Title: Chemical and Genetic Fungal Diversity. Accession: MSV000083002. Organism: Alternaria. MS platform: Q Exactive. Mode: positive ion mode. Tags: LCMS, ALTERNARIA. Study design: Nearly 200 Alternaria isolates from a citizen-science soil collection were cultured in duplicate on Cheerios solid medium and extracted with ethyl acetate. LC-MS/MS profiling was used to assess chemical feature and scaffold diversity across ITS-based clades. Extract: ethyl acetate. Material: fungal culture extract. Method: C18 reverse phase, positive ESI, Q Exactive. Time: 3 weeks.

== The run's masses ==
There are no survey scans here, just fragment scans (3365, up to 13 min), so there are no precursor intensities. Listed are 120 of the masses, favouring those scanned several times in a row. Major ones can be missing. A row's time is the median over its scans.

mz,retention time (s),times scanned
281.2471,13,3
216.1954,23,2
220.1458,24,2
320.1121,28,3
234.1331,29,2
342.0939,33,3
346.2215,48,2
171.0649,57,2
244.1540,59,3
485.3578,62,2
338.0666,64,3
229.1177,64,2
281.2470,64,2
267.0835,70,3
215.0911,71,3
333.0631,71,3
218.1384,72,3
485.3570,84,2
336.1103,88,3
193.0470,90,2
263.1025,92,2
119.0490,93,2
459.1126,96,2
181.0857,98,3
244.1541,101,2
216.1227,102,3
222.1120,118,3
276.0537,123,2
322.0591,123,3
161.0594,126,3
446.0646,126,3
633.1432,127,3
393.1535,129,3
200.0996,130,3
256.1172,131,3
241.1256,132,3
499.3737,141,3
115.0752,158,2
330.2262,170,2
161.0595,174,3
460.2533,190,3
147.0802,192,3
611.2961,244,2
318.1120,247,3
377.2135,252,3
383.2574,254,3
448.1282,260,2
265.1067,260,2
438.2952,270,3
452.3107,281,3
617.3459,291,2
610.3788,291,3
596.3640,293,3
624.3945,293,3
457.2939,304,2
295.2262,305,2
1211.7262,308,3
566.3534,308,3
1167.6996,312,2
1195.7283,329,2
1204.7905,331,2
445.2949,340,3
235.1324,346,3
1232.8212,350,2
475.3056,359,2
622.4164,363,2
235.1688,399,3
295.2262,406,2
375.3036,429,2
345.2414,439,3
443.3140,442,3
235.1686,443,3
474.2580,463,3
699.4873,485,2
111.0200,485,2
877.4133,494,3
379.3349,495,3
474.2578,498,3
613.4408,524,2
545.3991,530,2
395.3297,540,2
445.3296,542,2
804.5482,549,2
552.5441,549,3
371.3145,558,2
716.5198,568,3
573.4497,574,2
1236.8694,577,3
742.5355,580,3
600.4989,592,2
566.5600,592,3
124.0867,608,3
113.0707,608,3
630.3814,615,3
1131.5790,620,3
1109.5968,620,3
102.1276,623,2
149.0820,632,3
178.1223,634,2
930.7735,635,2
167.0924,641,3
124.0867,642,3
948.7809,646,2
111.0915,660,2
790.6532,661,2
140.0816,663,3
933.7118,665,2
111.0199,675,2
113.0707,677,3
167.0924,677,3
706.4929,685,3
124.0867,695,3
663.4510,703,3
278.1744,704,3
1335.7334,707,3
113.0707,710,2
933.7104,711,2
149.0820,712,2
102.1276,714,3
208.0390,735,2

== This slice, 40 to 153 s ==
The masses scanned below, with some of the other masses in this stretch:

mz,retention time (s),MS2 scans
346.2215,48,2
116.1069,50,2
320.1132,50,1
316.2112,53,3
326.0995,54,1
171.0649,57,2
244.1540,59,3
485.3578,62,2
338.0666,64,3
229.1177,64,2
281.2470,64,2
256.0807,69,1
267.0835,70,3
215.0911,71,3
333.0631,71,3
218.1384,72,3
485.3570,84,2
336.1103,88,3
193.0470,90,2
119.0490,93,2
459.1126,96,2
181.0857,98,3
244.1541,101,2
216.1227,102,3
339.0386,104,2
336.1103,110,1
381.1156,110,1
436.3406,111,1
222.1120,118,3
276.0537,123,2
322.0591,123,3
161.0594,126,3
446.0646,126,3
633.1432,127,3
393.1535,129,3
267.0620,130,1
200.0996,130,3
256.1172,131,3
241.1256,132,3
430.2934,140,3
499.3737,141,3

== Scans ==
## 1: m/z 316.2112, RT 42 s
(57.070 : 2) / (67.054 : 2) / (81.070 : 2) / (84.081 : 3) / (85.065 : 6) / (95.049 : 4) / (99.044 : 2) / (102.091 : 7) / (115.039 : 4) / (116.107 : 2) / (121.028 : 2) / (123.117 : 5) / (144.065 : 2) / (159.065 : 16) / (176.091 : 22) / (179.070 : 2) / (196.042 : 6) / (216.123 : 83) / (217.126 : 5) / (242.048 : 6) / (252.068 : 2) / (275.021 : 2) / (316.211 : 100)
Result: [M+H]+ of C16H29NO5; best candidate, uncertain: COC(=O)CCC(=O)OCCN1C(C)(C)CC(O)CC1(C)C.
Structure candidates for C16H29NO5 [M+H]+, most likely first:
- COC(=O)CCC(=O)OCCN1C(C)(C)CC(O)CC1(C)C, p=0.63
- C=C(CC(=O)OC)OOCCN1C(C)(C)CC(O)CC1(C)C, p=0.06
- COC(=O)CCC(=O)OCCN1C(C)(C)CCC(O)C1(C)C, p=0.03
- other, p=0.28

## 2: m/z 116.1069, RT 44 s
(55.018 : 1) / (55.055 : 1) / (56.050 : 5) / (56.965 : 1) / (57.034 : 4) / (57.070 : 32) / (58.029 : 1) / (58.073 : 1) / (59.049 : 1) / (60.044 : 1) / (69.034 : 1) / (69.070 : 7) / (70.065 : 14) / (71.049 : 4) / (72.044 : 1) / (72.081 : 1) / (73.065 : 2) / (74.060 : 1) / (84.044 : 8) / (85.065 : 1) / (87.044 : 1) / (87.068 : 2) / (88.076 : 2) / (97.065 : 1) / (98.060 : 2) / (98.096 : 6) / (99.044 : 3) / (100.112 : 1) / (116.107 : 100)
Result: Assigned ions: 70.065 C4H8N+, 69.070 C5H9+, 57.070 C4H9+. Ion formula C6H14NO+; adduct and structure open.

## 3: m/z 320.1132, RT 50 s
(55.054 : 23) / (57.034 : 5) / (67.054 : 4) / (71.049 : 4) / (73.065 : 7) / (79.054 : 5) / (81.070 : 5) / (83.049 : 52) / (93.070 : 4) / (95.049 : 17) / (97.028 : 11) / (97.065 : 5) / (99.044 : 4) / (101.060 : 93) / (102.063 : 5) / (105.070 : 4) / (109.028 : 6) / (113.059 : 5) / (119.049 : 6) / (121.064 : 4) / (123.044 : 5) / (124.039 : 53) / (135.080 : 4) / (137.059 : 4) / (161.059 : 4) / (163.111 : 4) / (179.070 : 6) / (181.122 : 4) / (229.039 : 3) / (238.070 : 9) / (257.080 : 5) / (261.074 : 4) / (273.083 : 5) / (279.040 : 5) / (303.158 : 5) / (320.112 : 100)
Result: Best ion formula, uncertain: C16H18NO6+. A better scan would help confirm this.

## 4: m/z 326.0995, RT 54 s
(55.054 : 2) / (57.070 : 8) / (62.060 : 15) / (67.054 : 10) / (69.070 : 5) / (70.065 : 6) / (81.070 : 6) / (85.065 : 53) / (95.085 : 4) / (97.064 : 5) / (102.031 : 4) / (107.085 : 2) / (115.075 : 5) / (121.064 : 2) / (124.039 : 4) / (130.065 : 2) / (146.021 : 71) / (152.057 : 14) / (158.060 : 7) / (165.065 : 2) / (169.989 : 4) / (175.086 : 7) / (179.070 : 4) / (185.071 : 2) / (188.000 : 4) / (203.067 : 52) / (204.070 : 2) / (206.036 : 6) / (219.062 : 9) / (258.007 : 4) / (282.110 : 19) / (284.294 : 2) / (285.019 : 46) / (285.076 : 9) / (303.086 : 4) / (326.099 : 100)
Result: Assigned ions: 146.021 C6H5NNaO2+, 85.065 C5H9O+. Likely formula C16H17NO5 ([M+Na]+, ion C16H17NNaO5+).

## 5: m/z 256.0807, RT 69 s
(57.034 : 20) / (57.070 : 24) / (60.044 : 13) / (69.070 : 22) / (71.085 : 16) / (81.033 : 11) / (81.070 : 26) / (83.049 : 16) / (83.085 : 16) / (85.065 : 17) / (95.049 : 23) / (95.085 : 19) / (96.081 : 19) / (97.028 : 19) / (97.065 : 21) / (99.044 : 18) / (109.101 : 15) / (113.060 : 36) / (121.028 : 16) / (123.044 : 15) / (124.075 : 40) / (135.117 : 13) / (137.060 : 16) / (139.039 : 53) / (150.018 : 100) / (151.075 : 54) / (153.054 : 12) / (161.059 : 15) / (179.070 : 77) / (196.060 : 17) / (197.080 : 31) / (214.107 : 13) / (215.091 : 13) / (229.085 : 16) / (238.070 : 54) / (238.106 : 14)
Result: Likely formula C11H13NO6 ([M+H]+, ion C11H14NO6+).

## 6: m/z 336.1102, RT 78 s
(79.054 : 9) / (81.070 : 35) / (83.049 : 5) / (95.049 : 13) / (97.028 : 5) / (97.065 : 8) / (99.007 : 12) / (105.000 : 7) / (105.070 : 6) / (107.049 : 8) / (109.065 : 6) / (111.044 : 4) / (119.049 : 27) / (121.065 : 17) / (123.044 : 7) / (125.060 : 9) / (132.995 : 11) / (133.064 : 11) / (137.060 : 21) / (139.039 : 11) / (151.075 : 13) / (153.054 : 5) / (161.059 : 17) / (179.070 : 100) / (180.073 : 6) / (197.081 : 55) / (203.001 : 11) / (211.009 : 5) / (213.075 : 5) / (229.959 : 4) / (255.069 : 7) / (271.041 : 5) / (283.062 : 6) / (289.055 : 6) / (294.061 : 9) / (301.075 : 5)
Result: Likely formula C13H18O7S ([M+NH4]+, ion C13H22NO7S+).

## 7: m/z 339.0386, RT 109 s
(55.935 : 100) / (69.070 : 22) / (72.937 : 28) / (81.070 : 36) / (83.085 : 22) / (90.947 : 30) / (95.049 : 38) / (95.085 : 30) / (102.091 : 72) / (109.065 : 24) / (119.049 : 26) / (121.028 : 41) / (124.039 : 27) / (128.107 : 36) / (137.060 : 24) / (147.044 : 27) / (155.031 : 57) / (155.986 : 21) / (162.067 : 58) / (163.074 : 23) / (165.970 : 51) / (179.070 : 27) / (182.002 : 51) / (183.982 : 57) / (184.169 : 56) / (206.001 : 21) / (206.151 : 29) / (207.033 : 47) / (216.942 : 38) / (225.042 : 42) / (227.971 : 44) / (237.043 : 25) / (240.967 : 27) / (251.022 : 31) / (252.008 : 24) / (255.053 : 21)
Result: Small ions: 128.107 C7H14NO+, 102.091 C5H12NO+, 95.085 C7H11+, 95.049 C6H7O+, 81.070 C6H9+.

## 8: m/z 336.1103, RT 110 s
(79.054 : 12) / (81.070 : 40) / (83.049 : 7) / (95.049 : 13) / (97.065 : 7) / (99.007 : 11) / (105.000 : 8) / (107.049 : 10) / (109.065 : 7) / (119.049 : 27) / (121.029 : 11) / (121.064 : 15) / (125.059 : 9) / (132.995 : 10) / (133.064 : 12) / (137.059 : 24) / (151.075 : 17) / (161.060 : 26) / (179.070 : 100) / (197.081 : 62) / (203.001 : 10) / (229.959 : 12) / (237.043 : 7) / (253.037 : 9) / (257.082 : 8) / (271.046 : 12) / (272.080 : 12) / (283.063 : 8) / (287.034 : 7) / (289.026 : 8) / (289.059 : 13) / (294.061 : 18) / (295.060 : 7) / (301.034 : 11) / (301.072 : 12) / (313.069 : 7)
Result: Likely formula C13H18O7S ([M+NH4]+, ion C13H22NO7S+).

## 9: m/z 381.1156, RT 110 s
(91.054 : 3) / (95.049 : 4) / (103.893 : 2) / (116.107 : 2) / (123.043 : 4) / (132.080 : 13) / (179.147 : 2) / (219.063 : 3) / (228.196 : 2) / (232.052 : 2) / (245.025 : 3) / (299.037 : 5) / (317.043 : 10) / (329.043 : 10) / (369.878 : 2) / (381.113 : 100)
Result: Best ion formula, uncertain: C16H22NaO9+. Another ion of the same compound would help confirm this.

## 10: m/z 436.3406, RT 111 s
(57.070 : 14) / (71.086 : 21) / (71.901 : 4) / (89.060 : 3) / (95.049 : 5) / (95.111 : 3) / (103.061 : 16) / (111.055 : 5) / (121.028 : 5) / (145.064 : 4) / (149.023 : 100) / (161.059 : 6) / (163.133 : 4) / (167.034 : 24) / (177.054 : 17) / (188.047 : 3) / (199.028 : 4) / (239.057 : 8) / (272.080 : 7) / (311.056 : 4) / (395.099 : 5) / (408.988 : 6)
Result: Fragments: 177.054 C10H9O3+, 167.034 C8H7O4+, 149.023 C8H5O3+, 71.086 C5H11+. Likely formula C26H42O4 ([M+NH4]+, ion C26H46NO4+). Likely class: Benzene and substituted derivatives.
Structure candidates for C26H42O4 [M+NH4]+, most likely first:
- Dinonyl phthalate, CCCCCCCCCOC(=O)c1ccccc1C(=O)OCCCCCCCCC, p=0.11
- Octyl decyl phthalate, CCCCCCCCCCOC(=O)c1ccccc1C(=O)OCCCCCCCC, p=0.05
- 1-O-heptyl 2-O-undecyl benzene-1,2-dicarboxylate, CCCCCCCCCCCOC(=O)c1ccccc1C(=O)OCCCCCCC, p=0.04
- bis(2-ethylheptyl) benzene-1,2-dicarboxylate, CCCCCC(CC)COC(=O)c1ccccc1C(=O)OCC(CC)CCCCC, p=0.03
- other, p=0.77

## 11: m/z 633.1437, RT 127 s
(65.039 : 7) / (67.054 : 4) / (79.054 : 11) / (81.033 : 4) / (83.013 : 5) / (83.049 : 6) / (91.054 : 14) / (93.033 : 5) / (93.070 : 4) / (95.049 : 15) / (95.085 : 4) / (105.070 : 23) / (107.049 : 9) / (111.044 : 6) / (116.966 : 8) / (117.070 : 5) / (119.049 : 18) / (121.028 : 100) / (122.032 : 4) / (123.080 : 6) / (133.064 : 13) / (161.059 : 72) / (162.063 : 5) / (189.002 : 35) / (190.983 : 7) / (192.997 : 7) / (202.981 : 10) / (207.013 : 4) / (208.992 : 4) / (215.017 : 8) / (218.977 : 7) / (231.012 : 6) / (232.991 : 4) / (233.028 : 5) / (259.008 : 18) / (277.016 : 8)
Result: Level 4: C29H28O16 | [M+H]+.

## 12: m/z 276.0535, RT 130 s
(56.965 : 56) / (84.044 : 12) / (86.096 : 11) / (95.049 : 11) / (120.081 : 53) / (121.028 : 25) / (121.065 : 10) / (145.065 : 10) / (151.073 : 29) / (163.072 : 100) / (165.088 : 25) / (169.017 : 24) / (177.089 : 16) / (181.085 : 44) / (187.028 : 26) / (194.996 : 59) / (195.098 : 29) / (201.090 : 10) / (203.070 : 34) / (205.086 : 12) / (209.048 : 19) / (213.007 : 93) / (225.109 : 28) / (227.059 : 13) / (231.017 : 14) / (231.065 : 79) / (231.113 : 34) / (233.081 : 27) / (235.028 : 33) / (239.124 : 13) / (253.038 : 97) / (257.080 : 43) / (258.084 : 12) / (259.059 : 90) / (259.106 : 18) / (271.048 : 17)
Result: Likely metal adduct ion.

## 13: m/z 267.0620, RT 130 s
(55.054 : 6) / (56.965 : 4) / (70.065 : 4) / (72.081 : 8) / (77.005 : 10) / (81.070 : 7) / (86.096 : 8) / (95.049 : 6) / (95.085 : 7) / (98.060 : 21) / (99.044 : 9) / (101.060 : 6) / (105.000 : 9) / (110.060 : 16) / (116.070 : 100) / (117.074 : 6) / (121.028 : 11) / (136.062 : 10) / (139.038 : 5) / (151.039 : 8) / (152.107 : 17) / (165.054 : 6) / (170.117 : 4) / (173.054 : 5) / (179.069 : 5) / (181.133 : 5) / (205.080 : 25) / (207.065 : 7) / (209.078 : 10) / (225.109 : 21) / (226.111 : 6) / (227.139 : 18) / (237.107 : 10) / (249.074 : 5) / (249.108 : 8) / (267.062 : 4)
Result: Best ion formula, uncertain: C14H12NaO4+. Another ion of the same compound would help confirm this. Much of the strong signal is not assigned to this ion.

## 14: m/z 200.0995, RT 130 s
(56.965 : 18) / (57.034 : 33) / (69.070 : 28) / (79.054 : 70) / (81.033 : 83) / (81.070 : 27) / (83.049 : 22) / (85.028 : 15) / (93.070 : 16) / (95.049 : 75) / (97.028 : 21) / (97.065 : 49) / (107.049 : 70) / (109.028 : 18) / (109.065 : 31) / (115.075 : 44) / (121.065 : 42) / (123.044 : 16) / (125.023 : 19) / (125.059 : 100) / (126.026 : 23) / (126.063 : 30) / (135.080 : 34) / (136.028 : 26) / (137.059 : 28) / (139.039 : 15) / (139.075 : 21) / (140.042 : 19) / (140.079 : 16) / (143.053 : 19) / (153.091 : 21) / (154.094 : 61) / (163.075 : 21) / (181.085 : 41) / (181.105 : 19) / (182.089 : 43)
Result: Likely formula C10H14O4 ([M+H]+, ion C10H15O4+). The selected precursor is its M+1 isotope peak.

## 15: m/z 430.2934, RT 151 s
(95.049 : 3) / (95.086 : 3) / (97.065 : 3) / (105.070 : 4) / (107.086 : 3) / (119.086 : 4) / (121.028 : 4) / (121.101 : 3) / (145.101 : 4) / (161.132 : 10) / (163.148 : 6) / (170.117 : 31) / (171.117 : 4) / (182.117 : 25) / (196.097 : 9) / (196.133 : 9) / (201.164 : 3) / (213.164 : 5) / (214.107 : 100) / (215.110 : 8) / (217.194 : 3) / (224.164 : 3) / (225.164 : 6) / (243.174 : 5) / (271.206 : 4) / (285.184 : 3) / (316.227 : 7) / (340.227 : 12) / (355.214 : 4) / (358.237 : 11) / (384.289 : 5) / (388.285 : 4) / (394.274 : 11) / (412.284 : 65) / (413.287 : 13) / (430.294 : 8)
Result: Peaks explained: 412.284 C26H38NO3+, 214.107 C10H16NO4+, 170.117 C9H16NO2+. Level 2: C26H39NO4 | [M+H]+ | CCC(C)c1c(O)c(C(=O)C2C3C(C)CC(C)CC3C=CC2C2(C)OC2C)c(O)n1C

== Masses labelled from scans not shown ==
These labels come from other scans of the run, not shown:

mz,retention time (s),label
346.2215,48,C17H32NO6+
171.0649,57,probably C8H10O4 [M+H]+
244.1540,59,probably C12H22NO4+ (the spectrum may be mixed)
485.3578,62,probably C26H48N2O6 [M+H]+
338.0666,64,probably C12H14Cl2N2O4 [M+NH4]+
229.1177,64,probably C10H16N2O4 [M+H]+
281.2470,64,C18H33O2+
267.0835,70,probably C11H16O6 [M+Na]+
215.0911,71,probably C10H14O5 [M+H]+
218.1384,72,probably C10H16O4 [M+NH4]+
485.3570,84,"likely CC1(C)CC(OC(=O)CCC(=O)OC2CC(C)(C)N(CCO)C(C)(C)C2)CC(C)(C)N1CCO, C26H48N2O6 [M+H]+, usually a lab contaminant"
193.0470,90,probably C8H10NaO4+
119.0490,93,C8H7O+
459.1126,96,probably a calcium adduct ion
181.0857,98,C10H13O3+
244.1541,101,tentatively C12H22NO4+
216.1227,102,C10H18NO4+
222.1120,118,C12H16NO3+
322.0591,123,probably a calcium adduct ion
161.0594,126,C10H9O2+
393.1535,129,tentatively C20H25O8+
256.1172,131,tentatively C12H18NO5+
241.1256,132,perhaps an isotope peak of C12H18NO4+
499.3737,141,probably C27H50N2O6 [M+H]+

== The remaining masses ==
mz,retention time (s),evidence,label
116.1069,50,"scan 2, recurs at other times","C6H14NO+ (perhaps background, or a peak's tail)"
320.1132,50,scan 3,tentatively C16H18NO6+
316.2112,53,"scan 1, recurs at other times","tentatively COC(=O)CCC(=O)OCCN1C(C)(C)CC(O)CC1(C)C, C16H29NO5 [M+H]+, usually a lab contaminant (perhaps background, or a peak's tail)"
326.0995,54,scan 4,probably C16H17NO5 [M+Na]+
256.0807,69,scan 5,probably C11H13NO6 [M+H]+
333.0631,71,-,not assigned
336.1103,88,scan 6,probably C13H18O7S [M+NH4]+
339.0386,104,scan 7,not assigned
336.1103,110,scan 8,probably C13H18O7S [M+NH4]+
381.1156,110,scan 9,tentatively C16H22NaO9+
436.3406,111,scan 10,probably C26H42O4 [M+NH4]+
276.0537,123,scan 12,probably a metal adduct ion
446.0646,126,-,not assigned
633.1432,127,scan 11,probably C29H28O16 [M+H]+
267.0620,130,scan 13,tentatively C14H12NaO4+ (the spectrum may be mixed)
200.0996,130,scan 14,perhaps an isotope peak of C10H15O4+
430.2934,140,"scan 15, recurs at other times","putatively CCC(C)c1c(O)c(C(=O)C2C3C(C)CC(C)CC3C=CC2C2(C)OC2C)c(O)n1C, C26H39NO4 [M+H]+ (perhaps background, or a peak's tail)"